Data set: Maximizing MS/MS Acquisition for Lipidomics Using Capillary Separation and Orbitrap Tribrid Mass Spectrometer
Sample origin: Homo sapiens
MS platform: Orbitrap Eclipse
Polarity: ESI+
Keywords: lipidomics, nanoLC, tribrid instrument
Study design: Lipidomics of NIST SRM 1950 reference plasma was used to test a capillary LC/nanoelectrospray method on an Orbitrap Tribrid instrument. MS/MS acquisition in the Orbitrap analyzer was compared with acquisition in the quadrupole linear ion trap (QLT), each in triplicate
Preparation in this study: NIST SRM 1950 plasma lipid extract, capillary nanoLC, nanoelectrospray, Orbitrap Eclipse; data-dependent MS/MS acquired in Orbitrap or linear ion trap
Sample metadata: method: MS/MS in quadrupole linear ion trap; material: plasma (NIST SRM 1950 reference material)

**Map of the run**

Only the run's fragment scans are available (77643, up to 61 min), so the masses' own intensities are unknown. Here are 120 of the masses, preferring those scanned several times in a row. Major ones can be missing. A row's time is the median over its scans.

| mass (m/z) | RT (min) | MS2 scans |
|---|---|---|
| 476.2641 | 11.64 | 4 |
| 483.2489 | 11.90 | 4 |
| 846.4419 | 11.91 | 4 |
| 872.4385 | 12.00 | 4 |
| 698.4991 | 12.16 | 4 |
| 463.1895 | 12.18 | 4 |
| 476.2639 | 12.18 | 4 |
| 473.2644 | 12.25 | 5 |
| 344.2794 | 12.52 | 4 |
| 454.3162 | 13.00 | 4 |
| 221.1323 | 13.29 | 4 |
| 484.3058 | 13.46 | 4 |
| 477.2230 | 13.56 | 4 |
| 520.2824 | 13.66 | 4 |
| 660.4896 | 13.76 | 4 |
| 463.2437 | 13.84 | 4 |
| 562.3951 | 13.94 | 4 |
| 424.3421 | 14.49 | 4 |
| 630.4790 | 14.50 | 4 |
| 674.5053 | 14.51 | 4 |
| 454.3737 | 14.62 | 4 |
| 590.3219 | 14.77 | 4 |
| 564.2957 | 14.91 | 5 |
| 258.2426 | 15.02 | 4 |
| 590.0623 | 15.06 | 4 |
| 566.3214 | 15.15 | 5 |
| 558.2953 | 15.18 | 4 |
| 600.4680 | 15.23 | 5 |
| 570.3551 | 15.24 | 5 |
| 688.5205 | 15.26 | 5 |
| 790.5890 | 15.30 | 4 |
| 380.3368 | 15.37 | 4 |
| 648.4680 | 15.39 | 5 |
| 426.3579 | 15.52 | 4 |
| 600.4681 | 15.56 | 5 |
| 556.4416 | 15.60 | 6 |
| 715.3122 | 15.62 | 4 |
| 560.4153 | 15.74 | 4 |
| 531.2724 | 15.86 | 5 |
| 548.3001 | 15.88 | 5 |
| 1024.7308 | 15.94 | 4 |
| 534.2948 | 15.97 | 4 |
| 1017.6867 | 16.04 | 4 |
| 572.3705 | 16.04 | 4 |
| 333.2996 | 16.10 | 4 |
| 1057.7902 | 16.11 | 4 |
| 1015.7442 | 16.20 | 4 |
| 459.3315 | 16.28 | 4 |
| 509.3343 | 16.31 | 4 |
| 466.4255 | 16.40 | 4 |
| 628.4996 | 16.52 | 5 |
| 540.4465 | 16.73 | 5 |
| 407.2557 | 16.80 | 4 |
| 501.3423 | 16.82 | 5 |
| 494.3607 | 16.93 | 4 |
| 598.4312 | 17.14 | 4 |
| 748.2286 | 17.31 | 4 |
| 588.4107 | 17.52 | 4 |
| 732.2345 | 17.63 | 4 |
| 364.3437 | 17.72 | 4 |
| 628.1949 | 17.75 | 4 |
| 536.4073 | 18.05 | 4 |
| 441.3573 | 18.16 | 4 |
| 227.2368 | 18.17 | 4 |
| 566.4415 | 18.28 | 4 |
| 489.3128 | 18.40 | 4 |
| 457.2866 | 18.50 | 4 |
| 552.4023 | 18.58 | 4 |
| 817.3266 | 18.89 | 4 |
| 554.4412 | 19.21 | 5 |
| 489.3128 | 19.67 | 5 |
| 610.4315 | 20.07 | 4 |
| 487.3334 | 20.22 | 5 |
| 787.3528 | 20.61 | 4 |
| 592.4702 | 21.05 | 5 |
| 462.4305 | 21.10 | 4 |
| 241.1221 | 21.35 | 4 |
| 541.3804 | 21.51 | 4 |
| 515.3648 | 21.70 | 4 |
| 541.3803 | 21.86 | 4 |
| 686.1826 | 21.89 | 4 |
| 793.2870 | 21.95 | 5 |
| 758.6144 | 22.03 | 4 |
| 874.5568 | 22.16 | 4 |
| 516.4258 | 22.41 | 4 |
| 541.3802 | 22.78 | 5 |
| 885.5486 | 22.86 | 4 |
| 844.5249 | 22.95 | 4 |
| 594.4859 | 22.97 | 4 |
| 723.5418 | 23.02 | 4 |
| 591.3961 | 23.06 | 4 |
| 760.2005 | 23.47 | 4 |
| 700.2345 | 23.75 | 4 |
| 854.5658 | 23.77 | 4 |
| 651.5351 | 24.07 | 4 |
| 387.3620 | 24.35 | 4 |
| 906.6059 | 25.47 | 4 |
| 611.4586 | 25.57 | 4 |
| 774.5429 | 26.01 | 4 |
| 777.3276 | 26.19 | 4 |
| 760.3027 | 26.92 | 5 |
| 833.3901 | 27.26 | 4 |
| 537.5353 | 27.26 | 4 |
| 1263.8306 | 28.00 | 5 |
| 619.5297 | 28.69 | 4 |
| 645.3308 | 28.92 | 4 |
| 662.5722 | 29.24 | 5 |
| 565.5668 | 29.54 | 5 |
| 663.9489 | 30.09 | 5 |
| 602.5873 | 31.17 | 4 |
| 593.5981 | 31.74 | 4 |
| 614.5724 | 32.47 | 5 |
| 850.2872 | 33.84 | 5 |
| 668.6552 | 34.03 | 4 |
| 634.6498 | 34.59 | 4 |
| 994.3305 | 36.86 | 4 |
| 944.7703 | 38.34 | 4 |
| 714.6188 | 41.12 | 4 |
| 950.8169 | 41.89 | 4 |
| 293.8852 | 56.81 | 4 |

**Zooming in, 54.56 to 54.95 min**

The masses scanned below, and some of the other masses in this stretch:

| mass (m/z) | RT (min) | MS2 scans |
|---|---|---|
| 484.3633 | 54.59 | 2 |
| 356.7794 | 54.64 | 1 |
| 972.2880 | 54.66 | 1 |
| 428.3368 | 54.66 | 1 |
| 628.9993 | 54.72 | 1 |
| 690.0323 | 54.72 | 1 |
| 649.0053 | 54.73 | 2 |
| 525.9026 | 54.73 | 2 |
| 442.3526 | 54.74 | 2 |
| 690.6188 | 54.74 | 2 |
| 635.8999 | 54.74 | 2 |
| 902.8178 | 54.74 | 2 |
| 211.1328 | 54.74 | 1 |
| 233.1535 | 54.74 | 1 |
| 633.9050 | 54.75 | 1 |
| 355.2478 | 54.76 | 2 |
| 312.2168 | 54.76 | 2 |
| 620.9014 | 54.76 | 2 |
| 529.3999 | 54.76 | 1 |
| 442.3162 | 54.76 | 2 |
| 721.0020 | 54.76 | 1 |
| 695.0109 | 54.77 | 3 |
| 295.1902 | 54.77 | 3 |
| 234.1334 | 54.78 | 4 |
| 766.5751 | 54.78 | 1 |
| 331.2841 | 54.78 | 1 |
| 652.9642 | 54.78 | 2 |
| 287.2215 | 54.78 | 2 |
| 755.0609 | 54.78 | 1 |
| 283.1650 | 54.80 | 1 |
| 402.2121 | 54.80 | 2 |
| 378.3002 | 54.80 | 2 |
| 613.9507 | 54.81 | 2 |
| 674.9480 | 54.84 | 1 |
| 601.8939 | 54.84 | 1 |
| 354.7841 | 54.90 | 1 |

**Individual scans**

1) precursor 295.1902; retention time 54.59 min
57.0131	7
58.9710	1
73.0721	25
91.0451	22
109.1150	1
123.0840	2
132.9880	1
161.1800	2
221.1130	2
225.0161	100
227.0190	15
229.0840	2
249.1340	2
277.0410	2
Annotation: Likely siloxane background ion. A better scan would help confirm this.

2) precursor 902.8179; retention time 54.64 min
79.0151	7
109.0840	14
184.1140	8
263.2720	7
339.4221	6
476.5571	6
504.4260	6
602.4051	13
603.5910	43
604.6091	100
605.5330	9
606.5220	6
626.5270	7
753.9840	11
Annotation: Best ion formula, uncertain: C57H108NO6+. Much of the strong signal is not assigned to this ion.

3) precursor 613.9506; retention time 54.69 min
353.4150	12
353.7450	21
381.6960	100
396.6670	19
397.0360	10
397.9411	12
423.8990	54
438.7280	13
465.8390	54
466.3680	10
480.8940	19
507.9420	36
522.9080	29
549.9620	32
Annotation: Likely inorganic or metal-containing ion.

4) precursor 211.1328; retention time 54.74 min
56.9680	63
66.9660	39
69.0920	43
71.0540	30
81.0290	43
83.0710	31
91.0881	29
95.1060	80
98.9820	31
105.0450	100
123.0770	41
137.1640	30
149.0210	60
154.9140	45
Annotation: Best ion formula, uncertain: C12H19O3+. Much of the strong signal is not assigned to this ion.

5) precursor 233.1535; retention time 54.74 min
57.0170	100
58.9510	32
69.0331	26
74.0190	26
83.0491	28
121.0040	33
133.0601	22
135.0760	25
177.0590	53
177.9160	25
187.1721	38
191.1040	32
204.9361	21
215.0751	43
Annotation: Best ion formula, uncertain: C15H21O2+. Much of the strong signal is not assigned to this ion.

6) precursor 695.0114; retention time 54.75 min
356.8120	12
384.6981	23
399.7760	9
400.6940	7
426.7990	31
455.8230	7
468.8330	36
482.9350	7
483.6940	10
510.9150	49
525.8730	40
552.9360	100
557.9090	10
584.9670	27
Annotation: Likely inorganic or metal-containing ion.

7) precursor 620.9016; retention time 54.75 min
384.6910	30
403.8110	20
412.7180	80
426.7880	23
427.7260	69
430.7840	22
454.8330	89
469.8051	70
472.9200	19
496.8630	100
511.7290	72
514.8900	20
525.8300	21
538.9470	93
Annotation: Likely inorganic or metal-containing ion.

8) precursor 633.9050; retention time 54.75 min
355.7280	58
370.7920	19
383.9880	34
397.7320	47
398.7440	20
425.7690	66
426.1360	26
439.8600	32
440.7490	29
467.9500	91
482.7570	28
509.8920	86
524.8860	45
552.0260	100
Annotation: Likely inorganic or metal-containing ion.

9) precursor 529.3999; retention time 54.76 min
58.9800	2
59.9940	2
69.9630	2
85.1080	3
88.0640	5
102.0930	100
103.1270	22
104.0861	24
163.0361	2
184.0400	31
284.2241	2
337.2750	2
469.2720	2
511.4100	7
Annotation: Best ion formula, uncertain: C32H53N2O4+. A better scan would help confirm this. Much of the strong signal is not assigned to this ion.

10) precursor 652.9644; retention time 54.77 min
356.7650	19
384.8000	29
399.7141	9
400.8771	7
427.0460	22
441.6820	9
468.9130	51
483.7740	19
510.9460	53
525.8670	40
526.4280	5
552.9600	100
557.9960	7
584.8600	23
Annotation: Likely inorganic or metal-containing ion.

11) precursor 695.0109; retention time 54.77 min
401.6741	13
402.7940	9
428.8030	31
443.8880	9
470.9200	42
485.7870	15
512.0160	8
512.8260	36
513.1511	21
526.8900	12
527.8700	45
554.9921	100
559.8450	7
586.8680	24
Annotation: Likely inorganic or metal-containing ion.

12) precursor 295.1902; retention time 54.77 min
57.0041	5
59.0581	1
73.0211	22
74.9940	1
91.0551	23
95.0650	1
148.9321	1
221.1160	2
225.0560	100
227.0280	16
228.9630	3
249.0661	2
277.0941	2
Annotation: Likely siloxane background ion. A better scan would help confirm this.

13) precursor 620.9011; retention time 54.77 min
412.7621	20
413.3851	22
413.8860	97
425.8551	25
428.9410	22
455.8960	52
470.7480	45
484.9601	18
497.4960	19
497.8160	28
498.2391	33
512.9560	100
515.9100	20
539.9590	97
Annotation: Likely inorganic or metal-containing ion.

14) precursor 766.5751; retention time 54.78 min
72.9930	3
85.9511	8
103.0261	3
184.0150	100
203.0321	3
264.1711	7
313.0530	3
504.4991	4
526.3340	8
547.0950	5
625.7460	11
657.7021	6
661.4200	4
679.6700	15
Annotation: Best ion formula, uncertain: C44H81NO7P+. Likely class: Glycerophospholipids.
Peak formulas, by exact mass:
  184.0150: C7H7NO3P+
  264.1711: C12H27NO3P+

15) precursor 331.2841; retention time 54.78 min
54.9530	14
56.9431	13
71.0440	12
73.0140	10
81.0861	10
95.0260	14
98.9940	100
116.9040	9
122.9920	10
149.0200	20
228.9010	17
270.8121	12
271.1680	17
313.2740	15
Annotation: Best ion formula, uncertain: C19H39O4+. Much of the strong signal is not assigned to this ion.

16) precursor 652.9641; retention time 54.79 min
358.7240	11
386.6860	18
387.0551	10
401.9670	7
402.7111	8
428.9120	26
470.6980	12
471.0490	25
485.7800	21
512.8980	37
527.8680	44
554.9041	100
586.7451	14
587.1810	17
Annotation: Likely inorganic or metal-containing ion.

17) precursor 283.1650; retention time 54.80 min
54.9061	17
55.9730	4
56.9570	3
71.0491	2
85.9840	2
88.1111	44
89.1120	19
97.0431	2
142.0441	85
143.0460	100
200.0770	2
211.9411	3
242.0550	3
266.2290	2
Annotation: Best ion formula, uncertain: C14H23N2O4+. A better scan would help confirm this.

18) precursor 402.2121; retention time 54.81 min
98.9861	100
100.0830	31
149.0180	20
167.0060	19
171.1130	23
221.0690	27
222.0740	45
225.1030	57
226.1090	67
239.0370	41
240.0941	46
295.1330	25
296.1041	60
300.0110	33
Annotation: Likely siloxane background ion. A better scan would help confirm this.

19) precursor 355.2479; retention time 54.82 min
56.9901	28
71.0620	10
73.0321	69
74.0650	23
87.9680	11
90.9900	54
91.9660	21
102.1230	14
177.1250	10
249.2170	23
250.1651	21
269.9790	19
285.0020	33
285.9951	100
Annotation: Best ion formula, uncertain: C20H35O5+. This ion alone may not settle the call. Much of the strong signal is not assigned to this ion.

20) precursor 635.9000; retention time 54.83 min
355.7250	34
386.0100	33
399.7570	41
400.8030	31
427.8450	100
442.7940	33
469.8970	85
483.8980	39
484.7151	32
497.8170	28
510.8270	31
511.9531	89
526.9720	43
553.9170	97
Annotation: Likely inorganic or metal-containing ion.

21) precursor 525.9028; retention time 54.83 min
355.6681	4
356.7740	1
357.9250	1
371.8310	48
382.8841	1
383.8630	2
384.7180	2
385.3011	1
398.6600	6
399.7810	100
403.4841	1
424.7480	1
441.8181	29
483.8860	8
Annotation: Likely inorganic or metal-containing ion.

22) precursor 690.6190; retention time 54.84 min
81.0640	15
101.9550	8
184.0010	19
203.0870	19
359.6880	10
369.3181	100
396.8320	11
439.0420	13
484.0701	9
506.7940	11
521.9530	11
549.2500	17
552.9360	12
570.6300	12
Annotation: Best ion formula, uncertain: C47H80NO2+. A better scan would help confirm this.

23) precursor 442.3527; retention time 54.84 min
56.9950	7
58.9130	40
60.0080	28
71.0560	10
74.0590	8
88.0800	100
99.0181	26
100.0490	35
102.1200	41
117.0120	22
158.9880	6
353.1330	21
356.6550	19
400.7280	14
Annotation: Best ion formula, uncertain: C25H48NO5+. Much of the strong signal is not assigned to this ion.

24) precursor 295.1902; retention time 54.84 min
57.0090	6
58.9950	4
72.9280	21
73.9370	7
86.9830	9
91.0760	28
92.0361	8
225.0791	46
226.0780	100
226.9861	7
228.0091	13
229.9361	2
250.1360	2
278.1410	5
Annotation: Best ion formula, uncertain: C17H27O4+. This ion alone may not settle the call. Much of the strong signal is not assigned to this ion.

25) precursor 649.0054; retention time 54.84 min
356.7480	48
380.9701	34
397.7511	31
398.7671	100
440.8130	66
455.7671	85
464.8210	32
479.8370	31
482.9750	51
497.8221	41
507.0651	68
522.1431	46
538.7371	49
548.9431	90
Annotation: Likely inorganic or metal-containing ion.

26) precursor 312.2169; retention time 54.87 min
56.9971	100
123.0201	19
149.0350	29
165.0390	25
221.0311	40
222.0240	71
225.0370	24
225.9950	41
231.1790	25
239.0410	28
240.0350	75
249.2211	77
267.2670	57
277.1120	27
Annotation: Ion formula C17H30NO4+; adduct and structure open. Much of the strong signal is not assigned to this ion.

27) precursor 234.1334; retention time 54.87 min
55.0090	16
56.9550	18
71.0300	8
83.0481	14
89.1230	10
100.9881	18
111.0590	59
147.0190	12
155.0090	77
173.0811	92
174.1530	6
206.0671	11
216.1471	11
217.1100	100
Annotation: Best ion formula, uncertain: C10H20NO5+.

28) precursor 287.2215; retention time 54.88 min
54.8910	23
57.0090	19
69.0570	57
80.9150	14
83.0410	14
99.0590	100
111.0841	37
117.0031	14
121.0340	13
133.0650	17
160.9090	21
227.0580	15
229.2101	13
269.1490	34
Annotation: Best ion formula, uncertain: C16H31O4+. A better scan would help confirm this. Much of the strong signal is not assigned to this ion.

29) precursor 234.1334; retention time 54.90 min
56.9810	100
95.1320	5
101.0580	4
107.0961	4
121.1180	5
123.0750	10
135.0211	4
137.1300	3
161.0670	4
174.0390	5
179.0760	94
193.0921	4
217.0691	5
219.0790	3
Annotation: Best ion formula, uncertain: C10H20NO5+. A better scan would help confirm this. Much of the strong signal is not assigned to this ion.

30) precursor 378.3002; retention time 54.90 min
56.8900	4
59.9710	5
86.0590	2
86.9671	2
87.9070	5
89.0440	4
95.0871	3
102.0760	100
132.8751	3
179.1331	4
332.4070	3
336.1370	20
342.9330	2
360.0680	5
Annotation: Best ion formula, uncertain: C23H40NO3+. Much of the strong signal is not assigned to this ion.

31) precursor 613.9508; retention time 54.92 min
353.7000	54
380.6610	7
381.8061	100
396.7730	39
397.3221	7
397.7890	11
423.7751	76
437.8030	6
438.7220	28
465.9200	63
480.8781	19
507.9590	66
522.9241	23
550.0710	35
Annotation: Likely inorganic or metal-containing ion.

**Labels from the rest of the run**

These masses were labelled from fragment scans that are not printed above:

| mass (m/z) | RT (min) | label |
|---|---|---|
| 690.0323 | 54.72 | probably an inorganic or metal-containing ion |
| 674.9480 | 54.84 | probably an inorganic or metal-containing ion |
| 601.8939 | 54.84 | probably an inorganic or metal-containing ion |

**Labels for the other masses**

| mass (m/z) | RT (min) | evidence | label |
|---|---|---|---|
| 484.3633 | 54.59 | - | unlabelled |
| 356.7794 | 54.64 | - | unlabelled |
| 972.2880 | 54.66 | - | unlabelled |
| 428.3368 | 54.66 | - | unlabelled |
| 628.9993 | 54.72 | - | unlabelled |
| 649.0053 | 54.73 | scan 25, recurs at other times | probably an inorganic or metal-containing ion (perhaps background, or a peak's tail) |
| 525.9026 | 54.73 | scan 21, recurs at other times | probably an inorganic or metal-containing ion (perhaps background, or a peak's tail) |
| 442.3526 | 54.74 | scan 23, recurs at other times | tentatively C25H48NO5+ (the spectrum may be mixed) (perhaps background, or a peak's tail) |
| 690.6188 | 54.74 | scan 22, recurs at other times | tentatively C47H80NO2+ (perhaps background, or a peak's tail) |
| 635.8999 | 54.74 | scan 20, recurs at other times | probably an inorganic or metal-containing ion (perhaps background, or a peak's tail) |
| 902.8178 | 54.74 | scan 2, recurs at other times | tentatively C57H108NO6+ (the spectrum may be mixed) (perhaps background, or a peak's tail) |
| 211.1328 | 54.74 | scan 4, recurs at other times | tentatively C12H19O3+ (the spectrum may be mixed) (perhaps background, or a peak's tail) |
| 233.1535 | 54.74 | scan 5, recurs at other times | tentatively C15H21O2+ (the spectrum may be mixed) (perhaps background, or a peak's tail) |
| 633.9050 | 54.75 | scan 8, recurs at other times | probably an inorganic or metal-containing ion (perhaps background, or a peak's tail) |
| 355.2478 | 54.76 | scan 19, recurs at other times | tentatively C20H35O5+ (the spectrum may be mixed) (perhaps background, or a peak's tail) |
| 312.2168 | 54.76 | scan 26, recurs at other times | probably C17H30NO4+ (the spectrum may be mixed) (perhaps background, or a peak's tail) |
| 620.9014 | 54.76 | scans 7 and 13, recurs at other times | probably an inorganic or metal-containing ion (perhaps background, or a peak's tail) |
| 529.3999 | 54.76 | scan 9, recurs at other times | tentatively C32H53N2O4+ (the spectrum may be mixed) (perhaps background, or a peak's tail) |
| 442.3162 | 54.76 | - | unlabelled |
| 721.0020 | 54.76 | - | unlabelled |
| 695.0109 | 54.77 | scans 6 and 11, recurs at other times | probably an inorganic or metal-containing ion (perhaps background, or a peak's tail) |
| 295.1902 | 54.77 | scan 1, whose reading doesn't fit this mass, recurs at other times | unlabelled (perhaps background, or a peak's tail) |
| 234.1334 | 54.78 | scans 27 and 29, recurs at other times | tentatively C10H20NO5+ (perhaps background, or a peak's tail) |
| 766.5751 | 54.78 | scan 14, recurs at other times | tentatively C44H81NO7P+ (perhaps background, or a peak's tail) |
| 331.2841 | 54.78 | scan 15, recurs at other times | tentatively C19H39O4+ (the spectrum may be mixed) (perhaps background, or a peak's tail) |
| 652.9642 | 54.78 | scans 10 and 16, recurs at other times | probably an inorganic or metal-containing ion (perhaps background, or a peak's tail) |
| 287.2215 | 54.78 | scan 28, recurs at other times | tentatively C16H31O4+ (the spectrum may be mixed) (perhaps background, or a peak's tail) |
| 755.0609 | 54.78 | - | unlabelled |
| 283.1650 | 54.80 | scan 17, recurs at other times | tentatively C14H23N2O4+ (perhaps background, or a peak's tail) |
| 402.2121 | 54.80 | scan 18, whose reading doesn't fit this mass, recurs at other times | unlabelled (perhaps background, or a peak's tail) |
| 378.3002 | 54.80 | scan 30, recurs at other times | tentatively C23H40NO3+ (the spectrum may be mixed) (perhaps background, or a peak's tail) |
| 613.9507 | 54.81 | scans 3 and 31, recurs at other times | probably an inorganic or metal-containing ion (perhaps background, or a peak's tail) |
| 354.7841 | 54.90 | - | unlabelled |